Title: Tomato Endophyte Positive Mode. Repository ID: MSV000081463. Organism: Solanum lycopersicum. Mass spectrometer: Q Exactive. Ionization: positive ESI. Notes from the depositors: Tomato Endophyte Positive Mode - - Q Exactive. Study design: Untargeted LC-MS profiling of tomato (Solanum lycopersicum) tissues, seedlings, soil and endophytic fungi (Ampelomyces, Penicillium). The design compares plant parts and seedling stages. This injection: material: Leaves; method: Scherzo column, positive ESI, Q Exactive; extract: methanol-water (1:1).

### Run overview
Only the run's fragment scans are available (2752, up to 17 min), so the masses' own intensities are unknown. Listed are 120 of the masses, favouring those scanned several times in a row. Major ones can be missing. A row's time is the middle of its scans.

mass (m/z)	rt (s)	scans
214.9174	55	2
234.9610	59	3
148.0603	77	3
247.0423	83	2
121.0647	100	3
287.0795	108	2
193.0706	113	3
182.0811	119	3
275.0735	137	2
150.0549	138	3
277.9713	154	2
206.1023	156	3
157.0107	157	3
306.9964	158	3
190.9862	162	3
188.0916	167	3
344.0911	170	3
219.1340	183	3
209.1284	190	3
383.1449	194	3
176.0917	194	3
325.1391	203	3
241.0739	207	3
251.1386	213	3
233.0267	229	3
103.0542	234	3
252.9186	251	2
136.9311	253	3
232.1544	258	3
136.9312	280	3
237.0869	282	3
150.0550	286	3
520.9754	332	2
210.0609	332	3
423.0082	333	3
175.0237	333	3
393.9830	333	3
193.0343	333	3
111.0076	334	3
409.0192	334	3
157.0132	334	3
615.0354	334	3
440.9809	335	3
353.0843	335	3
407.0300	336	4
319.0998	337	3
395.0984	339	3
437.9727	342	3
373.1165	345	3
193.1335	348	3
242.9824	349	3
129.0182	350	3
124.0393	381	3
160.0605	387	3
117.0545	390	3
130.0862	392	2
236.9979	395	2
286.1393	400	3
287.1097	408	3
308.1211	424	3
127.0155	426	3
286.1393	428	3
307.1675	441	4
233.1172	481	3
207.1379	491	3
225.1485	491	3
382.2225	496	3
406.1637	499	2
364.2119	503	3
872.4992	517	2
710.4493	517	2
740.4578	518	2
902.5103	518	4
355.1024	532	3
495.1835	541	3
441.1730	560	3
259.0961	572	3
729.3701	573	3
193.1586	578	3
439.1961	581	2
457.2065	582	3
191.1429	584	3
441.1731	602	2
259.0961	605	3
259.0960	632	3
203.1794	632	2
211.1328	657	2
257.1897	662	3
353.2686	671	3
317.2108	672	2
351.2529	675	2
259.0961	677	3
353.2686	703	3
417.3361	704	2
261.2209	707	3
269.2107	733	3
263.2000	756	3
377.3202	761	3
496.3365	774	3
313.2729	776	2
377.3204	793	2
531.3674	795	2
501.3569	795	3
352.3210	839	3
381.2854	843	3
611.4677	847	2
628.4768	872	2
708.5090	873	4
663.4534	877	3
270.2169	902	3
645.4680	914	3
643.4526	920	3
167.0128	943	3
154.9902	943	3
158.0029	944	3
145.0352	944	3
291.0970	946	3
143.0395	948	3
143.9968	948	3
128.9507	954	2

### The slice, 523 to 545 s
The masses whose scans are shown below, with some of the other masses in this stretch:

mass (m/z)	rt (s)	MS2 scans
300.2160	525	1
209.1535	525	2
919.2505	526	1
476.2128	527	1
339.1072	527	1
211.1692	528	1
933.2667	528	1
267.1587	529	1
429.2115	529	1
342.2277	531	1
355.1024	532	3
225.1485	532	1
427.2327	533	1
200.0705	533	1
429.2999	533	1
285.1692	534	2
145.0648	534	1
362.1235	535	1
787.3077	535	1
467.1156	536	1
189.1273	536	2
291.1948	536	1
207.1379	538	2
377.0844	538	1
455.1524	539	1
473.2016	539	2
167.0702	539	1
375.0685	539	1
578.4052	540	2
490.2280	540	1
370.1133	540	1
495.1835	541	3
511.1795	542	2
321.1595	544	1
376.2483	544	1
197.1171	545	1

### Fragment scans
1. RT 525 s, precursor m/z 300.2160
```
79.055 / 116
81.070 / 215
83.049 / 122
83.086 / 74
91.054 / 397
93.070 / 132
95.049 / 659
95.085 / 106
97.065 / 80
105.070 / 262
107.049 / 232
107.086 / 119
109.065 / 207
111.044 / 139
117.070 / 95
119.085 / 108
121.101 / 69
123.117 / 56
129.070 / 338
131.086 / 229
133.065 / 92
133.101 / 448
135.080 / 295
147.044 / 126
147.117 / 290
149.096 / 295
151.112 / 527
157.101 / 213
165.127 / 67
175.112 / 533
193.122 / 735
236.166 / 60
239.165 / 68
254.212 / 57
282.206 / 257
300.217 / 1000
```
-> Best ion formula, uncertain: C16H30NO4+. The call may need more than this one scan. Confidence 0.65.
Annotated peaks:
  300.217: precursor
  282.206: C16H28NO3+ (loss of H2O)
  254.212: C15H28NO2+ (loss of CH2O2)
  165.127: C11H17O+
  157.101: C12H13+
  151.112: C10H15O+
  149.096: C10H13O+
  147.117: C11H15+
  147.044: C9H7O2+
  135.080: C9H11O+
  133.101: C10H13+
  133.065: C9H9O+
  131.086: C10H11+
  129.070: C10H9+
  123.117: C9H15+
  121.101: C9H13+
  119.085: C9H11+
  117.070: C9H9+
  111.044: C6H7O2+
  109.065: C7H9O+
  107.086: C8H11+
  107.049: C7H7O+
  105.070: C8H9+
  97.065: C6H9O+
  95.085: C7H11+
  95.049: C6H7O+
  93.070: C7H9+
  91.054: C7H7+
  83.086: C6H11+
  83.049: C5H7O+
  81.070: C6H9+
  79.055: C6H7+

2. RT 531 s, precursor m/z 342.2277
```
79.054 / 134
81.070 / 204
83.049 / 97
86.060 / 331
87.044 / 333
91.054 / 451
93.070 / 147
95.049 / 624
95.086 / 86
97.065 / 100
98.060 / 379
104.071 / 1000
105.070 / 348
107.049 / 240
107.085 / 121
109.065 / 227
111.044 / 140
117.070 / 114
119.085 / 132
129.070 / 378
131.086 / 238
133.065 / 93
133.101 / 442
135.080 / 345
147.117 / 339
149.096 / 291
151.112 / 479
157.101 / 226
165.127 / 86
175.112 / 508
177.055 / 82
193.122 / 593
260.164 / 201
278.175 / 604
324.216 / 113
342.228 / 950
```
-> Best ion formula, uncertain: C18H32NO5+. Confidence 0.53.
Annotated peaks:
  342.228: precursor
  324.216: C18H30NO4+ (loss of H2O)
  278.175: C16H24NO3+
  260.164: C16H22NO2+
  193.122: C12H17O2+
  177.055: C10H9O3+
  175.112: C12H15O+
  165.127: C11H17O+
  157.101: C12H13+
  151.112: C10H15O+
  149.096: C10H13O+
  147.117: C11H15+
  135.080: C9H11O+
  133.101: C10H13+
  133.065: C9H9O+
  131.086: C10H11+
  129.070: C10H9+
  119.085: C9H11+
  117.070: C9H9+
  111.044: C6H7O2+
  109.065: C7H9O+
  107.085: C8H11+
  107.049: C7H7O+
  105.070: C8H9+
  104.071: C4H10NO2+
  98.060: C5H8NO+
  97.065: C6H9O+
  95.086: C7H11+
  95.049: C6H7O+
  93.070: C7H9+
  91.054: C7H7+
  87.044: C4H7O2+
  86.060: C4H8NO+
  83.049: C5H7O+
  81.070: C6H9+
  79.054: C6H7+

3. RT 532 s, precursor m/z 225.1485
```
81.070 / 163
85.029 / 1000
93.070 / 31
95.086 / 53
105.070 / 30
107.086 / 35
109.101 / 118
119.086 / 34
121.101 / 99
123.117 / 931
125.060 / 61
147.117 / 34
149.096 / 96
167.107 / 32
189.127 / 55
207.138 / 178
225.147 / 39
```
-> The ion is C13H21O3+. Confidence 1.00.
Annotated peaks:
  225.147: precursor
  207.138: C13H19O2+ (loss of H2O)
  189.127: C13H17O+ (loss of 2 H2O)
  149.096: C10H13O+ (loss of C3H8O2)
  125.060: C7H9O2+
  123.117: C9H15+
  121.101: C9H13+
  109.101: C8H13+
  95.086: C7H11+
  85.029: C4H5O2+
  81.070: C6H9+

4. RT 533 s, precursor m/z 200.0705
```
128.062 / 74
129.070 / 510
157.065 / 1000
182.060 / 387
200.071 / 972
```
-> The ion is C12H10NO2+. Confidence 1.00.
Annotated peaks:
  200.071: precursor
  182.060: C12H8NO+ (loss of H2O)
  157.065: C11H9O+ (loss of HNCO)
  129.070: C10H9+ (loss of C2HNO2)

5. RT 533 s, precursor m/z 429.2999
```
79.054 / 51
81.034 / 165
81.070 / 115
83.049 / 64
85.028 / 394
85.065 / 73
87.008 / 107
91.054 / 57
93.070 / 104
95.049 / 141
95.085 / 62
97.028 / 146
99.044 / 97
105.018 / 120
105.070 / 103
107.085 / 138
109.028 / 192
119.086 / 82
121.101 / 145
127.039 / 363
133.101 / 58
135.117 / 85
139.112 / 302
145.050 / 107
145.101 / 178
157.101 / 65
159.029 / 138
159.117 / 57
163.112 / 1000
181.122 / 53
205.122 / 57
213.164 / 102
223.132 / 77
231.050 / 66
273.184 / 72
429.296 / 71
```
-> Level 4: C27H41O4+.
Annotated peaks:
  429.296: precursor
  273.184: C18H25O2+
  213.164: C16H21+
  205.122: C13H17O2+
  181.122: C11H17O2+
  163.112: C11H15O+
  159.117: C12H15+
  157.101: C12H13+
  145.101: C11H13+
  145.050: C6H9O4+
  139.112: C9H15O+
  135.117: C10H15+
  133.101: C10H13+
  127.039: C6H7O3+
  121.101: C9H13+
  119.086: C9H11+
  109.028: C6H5O2+
  107.085: C8H11+
  105.070: C8H9+
  105.018: C3H5O4+
  99.044: C5H7O2+
  97.028: C5H5O2+
  95.085: C7H11+
  95.049: C6H7O+
  93.070: C7H9+
  91.054: C7H7+
  87.008: C3H3O3+
  85.065: C5H9O+
  85.028: C4H5O2+
  83.049: C5H7O+
  81.070: C6H9+
  81.034: C5H5O+
  79.054: C6H7+

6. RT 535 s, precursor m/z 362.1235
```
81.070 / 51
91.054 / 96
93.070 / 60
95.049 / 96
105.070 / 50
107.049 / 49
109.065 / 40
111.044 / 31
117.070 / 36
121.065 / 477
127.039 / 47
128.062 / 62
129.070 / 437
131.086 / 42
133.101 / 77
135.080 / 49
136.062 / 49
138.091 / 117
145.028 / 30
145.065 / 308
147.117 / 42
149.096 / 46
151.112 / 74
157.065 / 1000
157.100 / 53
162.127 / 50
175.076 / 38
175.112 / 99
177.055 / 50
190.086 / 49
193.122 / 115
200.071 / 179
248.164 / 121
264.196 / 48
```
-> Best ion formula, uncertain: C18H20NO7+. Confidence 0.69.
Annotated peaks:
  200.071: C12H10NO2+
  193.122: C12H17O2+
  190.086: C11H12NO2+
  177.055: C10H9O3+
  175.112: C12H15O+
  162.127: C11H16N+
  157.100: C12H13+
  157.065: C11H9O+
  151.112: C10H15O+
  149.096: C10H13O+
  147.117: C11H15+
  145.065: C10H9O+
  138.091: C8H12NO+
  135.080: C9H11O+
  133.101: C10H13+
  131.086: C10H11+
  129.070: C10H9+
  127.039: C6H7O3+
  121.065: C8H9O+
  109.065: C7H9O+
  107.049: C7H7O+
  105.070: C8H9+
  95.049: C6H7O+
  93.070: C7H9+
  91.054: C7H7+
  81.070: C6H9+

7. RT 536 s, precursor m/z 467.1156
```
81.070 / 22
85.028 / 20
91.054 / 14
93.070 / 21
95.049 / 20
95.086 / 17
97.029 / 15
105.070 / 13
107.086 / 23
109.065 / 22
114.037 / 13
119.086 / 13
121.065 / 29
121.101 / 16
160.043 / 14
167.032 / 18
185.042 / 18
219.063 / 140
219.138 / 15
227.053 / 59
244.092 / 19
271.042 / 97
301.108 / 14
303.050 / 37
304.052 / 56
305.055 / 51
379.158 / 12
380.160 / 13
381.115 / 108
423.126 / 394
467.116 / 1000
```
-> Likely formula C19H24O12 ([M+Na]+, ion C19H24NaO12+). Confidence 0.98.
Annotated peaks:
  467.116: precursor
  423.126: C18H24NaO10+ (loss of CO2)
  381.115: C16H22NaO9+ (loss of C3H2O3)
  271.042: C9H12NaO8+
  227.053: C8H12NaO6+
  219.063: C10H12NaO4+
  185.042: C6H10NaO5+
  167.032: C6H8NaO4+
  121.101: C9H13+
  121.065: C8H9O+
  109.065: C7H9O+
  107.086: C8H11+
  95.086: C7H11+
  95.049: C6H7O+
  93.070: C7H9+
  85.028: C4H5O2+
  81.070: C6H9+

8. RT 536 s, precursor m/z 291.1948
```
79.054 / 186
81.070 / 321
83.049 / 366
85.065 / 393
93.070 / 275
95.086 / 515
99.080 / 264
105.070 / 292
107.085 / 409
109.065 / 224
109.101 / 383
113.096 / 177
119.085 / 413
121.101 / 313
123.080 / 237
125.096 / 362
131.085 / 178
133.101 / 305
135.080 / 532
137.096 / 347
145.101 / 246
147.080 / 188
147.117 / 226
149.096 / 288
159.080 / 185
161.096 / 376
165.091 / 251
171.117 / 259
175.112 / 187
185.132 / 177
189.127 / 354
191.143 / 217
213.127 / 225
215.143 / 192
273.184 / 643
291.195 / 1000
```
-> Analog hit: FA 18:4;O | [M+H-H2O]+ | delta +15.9949 | +O. Ion formula C18H27O3+. The link is tentative.
Annotated peaks:
  291.195: precursor
  273.184: C18H25O2+ (loss of H2O)
  189.127: C13H17O+
  185.132: C14H17+
  175.112: C12H15O+
  171.117: C13H15+
  165.091: C10H13O2+
  161.096: C11H13O+
  159.080: C11H11O+
  149.096: C10H13O+
  147.117: C11H15+
  147.080: C10H11O+
  145.101: C11H13+
  137.096: C9H13O+
  135.080: C9H11O+
  133.101: C10H13+
  131.085: C10H11+
  125.096: C8H13O+
  123.080: C8H11O+
  121.101: C9H13+
  119.085: C9H11+
  113.096: C7H13O+
  109.101: C8H13+
  109.065: C7H9O+
  107.085: C8H11+
  105.070: C8H9+
  99.080: C6H11O+
  95.086: C7H11+
  93.070: C7H9+
  85.065: C5H9O+
  83.049: C5H7O+
  81.070: C6H9+
  79.054: C6H7+

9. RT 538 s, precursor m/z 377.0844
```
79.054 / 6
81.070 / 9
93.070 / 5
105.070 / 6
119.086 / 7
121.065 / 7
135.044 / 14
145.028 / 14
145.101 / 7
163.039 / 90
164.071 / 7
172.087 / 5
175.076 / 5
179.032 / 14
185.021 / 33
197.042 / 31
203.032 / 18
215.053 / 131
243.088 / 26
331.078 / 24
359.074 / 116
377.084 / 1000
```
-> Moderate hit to Chlorogenic Acid, O=C(C=Cc1ccc(O)c(O)c1)OC1CC(O)(C(=O)O)CC(O)C1O; C16H18O9 as [M+Na]+. The formula is firmer than the structure. The spectrum does not separate it from Cryptochlorogenic acid (O=C(C=Cc1ccc(O)c(O)c1)OC1C(O)CC(O)(C(=O)O)CC1O).
Annotated peaks:
  377.084: precursor
  359.074: C16H16NaO8+ (loss of H2O)
  215.053: C7H12NaO6+
  197.042: C7H10NaO5+
  185.021: C9H6NaO3+
  163.039: C9H7O3+

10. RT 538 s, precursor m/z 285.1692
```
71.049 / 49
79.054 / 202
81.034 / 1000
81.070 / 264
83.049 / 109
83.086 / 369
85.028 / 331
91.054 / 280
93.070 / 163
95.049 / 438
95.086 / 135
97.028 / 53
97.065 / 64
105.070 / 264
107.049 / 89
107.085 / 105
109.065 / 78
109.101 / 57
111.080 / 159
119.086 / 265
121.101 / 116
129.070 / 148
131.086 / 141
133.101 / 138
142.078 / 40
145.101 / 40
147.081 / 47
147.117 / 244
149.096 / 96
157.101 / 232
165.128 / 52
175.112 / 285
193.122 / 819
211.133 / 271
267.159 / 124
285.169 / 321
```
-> The ion is C15H25O5+. Confidence 1.00. Likely class: Fatty Acyls.
Annotated peaks:
  285.169: precursor
  267.159: C15H23O4+ (loss of H2O)
  211.133: C12H19O3+ (loss of C3H6O2)
  193.122: C12H17O2+ (loss of C3H8O3)
  175.112: C12H15O+
  165.128: C11H17O+
  157.101: C12H13+
  149.096: C10H13O+
  147.117: C11H15+
  147.081: C10H11O+
  133.101: C10H13+
  131.086: C10H11+
  129.070: C10H9+
  121.101: C9H13+
  119.086: C9H11+
  111.080: C7H11O+
  109.101: C8H13+
  109.065: C7H9O+
  107.085: C8H11+
  107.049: C7H7O+
  105.070: C8H9+
  97.065: C6H9O+
  97.028: C5H5O2+
  95.086: C7H11+
  95.049: C6H7O+
  93.070: C7H9+
  91.054: C7H7+
  85.028: C4H5O2+
  83.086: C6H11+
  83.049: C5H7O+
  81.070: C6H9+
  81.034: C5H5O+
  79.054: C6H7+
  71.049: C4H7O+

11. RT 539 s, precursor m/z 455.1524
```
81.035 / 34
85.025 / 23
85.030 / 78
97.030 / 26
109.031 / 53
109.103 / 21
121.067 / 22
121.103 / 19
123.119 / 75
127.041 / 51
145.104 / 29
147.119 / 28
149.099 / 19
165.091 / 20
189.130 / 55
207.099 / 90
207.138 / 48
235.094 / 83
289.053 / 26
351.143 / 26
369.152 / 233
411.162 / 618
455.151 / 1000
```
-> Best ion formula, uncertain: C19H28NaO11+. Confidence 0.72.
Annotated peaks:
  455.151: precursor
  411.162: C18H28NaO9+ (loss of CO2)
  369.152: C16H26NaO8+ (loss of C3H2O3)
  351.143: C18H23O7+
  289.053: C9H14NaO9+
  235.094: C11H16NaO4+
  207.138: C13H19O2+
  207.099: C10H16NaO3+

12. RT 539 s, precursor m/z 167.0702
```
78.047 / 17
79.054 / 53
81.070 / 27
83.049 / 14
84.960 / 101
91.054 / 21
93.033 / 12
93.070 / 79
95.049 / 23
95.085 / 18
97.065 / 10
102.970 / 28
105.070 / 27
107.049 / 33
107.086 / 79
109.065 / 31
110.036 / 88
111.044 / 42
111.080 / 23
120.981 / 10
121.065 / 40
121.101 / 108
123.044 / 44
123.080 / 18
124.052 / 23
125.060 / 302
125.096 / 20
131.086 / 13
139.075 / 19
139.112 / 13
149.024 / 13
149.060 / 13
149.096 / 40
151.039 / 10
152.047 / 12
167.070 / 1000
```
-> Likely formula C9H10O3 ([M+H]+, ion C9H11O3+). Confidence 0.98.
Annotated peaks:
  167.070: precursor
  149.060: C9H9O2+ (loss of H2O)
  139.075: C8H11O2+ (loss of CO)
  125.060: C7H9O2+ (loss of C2H2O)
  123.080: C8H11O+ (loss of CO2)
  123.044: C7H7O2+ (loss of C2H4O)
  121.065: C8H9O+ (loss of CH2O2)
  111.080: C7H11O+ (loss of C2O2)
  111.044: C6H7O2+ (loss of C3H4O)
  110.036: C6H6O2+•
  109.065: C7H9O+ (loss of C2H2O2)
  107.049: C7H7O+ (loss of C2H4O2)
  105.070: C8H9+ (loss of CH2O3)
  95.085: C7H11+ (loss of C2O3)
  95.049: C6H7O+ (loss of C3H4O2)
  93.070: C7H9+ (loss of C2H2O3)
  93.033: C6H5O+ (loss of C3H6O2)
  91.054: C7H7+ (loss of C2H4O3)
  83.049: C5H7O+ (loss of C4H4O2)
  81.070: C6H9+ (loss of C3H2O3)
  79.054: C6H7+ (loss of C3H4O3)

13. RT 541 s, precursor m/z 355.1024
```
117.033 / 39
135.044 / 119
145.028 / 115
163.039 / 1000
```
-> Neutral formula C16H18O9 ([M+H]+); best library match Chlorogenic Acid, SMILES O=C(C=Cc1ccc(O)c(O)c1)OC1CC(O)(C(=O)O)CC(O)C1O. The isomer Cryptochlorogenic acid (O=C(C=Cc1ccc(O)c(O)c1)OC1C(O)CC(O)(C(=O)O)CC1O) fits about as well.
Annotated peaks:
  163.039: C9H7O3+
  145.028: C9H5O2+
  135.044: C8H7O2+
  117.033: C8H5O+

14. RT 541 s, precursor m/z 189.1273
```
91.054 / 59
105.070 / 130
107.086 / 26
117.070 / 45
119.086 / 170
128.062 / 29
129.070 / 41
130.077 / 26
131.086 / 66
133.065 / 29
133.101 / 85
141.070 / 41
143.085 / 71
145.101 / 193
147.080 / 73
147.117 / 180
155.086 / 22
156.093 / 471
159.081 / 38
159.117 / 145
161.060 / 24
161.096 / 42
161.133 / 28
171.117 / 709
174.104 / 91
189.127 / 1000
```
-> The ion is C13H17O+. Confidence 1.00.
Annotated peaks:
  189.127: precursor
  174.104: C12H14O+•
  171.117: C13H15+ (loss of H2O)
  161.096: C11H13O+ (loss of C2H4)
  159.117: C12H15+ (loss of CH2O)
  159.081: C11H11O+ (loss of C2H6)
  156.093: C12H12+•
  147.117: C11H15+ (loss of C2H2O)
  147.080: C10H11O+ (loss of C3H6)
  145.101: C11H13+ (loss of C2H4O)
  143.085: C11H11+ (loss of C2H6O)
  141.070: C11H9+
  133.101: C10H13+ (loss of C3H4O)
  133.065: C9H9O+ (loss of C4H8)
  131.086: C10H11+ (loss of C3H6O)
  129.070: C10H9+ (loss of C3H8O)
  119.086: C9H11+ (loss of C4H6O)
  117.070: C9H9+ (loss of C4H8O)
  105.070: C8H9+ (loss of C5H8O)
  91.054: C7H7+ (loss of C6H10O)

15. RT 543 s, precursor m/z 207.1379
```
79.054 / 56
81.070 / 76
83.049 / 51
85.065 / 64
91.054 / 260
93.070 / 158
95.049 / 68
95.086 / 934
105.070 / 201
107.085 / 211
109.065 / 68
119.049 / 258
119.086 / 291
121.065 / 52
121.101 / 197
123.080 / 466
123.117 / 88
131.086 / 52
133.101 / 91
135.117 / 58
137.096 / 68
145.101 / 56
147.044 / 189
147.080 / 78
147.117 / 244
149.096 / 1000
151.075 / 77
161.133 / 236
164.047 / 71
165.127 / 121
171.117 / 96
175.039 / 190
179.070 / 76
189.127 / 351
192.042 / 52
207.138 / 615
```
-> The ion is C13H19O2+. Confidence 1.00.
Annotated peaks:
  207.138: precursor
  189.127: C13H17O+ (loss of H2O)
  171.117: C13H15+ (loss of 2 H2O)
  165.127: C11H17O+ (loss of C2H2O)
  161.133: C12H17+ (loss of CH2O2)
  151.075: C9H11O2+ (loss of C4H8)
  149.096: C10H13O+ (loss of C3H6O)
  147.117: C11H15+ (loss of C2H4O2)
  147.080: C10H11O+ (loss of C3H8O)
  145.101: C11H13+ (loss of C2H6O2)
  137.096: C9H13O+ (loss of C4H6O)
  135.117: C10H15+ (loss of C3H4O2)
  133.101: C10H13+ (loss of C3H6O2)
  131.086: C10H11+ (loss of C3H8O2)
  123.117: C9H15+ (loss of C4H4O2)
  123.080: C8H11O+ (loss of C5H8O)
  121.101: C9H13+ (loss of C4H6O2)
  121.065: C8H9O+ (loss of C5H10O)
  119.086: C9H11+ (loss of C4H8O2)
  119.049: C8H7O+ (loss of C5H12O)
  109.065: C7H9O+ (loss of C6H10O)
  107.085: C8H11+
  105.070: C8H9+
  95.086: C7H11+
  95.049: C6H7O+
  93.070: C7H9+
  91.054: C7H7+
  85.065: C5H9O+
  83.049: C5H7O+
  81.070: C6H9+
  79.054: C6H7+

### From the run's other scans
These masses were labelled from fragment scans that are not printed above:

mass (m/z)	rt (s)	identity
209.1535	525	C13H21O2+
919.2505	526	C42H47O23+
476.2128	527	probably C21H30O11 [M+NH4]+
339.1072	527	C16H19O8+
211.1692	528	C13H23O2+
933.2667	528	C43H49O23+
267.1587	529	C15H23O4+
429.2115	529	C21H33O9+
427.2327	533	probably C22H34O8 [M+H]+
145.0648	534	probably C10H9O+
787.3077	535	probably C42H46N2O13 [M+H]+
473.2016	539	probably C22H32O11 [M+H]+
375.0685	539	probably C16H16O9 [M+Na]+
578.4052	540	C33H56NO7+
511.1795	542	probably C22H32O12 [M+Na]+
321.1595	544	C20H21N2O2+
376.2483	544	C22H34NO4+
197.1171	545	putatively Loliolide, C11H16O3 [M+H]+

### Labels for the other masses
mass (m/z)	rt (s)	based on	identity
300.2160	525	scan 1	tentatively C16H30NO4+
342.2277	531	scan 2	tentatively C18H32NO5+
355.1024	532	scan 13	putatively Chlorogenic Acid or an isomer, C16H18O9 [M+H]+
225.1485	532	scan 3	C13H21O3+
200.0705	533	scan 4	C12H10NO2+
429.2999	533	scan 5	C27H41O4+
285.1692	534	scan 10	C15H25O5+
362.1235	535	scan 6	tentatively C18H20NO7+
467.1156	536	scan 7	probably C19H24O12 [M+Na]+
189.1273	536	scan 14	C13H17O+
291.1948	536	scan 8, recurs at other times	C18H27O3+ (perhaps background, or a peak's tail)
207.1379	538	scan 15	C13H19O2+
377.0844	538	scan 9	tentatively Chlorogenic Acid or an isomer, C16H18O9 [M+Na]+
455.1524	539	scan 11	tentatively C19H28NaO11+
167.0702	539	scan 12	probably C9H10O3 [M+H]+
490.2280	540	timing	probably [M+NH4]+ of the molecule that gives 473.2016 (C22H32O11)
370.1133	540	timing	probably [M+NH4]+ of the molecule that gives 375.0685 (C16H16O9)
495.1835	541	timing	probably [M+Na]+ of the molecule that gives 473.2016 (C22H32O11)

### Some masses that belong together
- At 539 s, 3 masses probably come from one molecule, C22H32O11: 473.2016 [M+H]+, 495.1835 [M+Na]+ and 490.2280 [M+NH4]+.
- At 539 s, 2 masses probably come from one molecule, C16H16O9: 375.0685 [M+Na]+ and 370.1133 [M+NH4]+.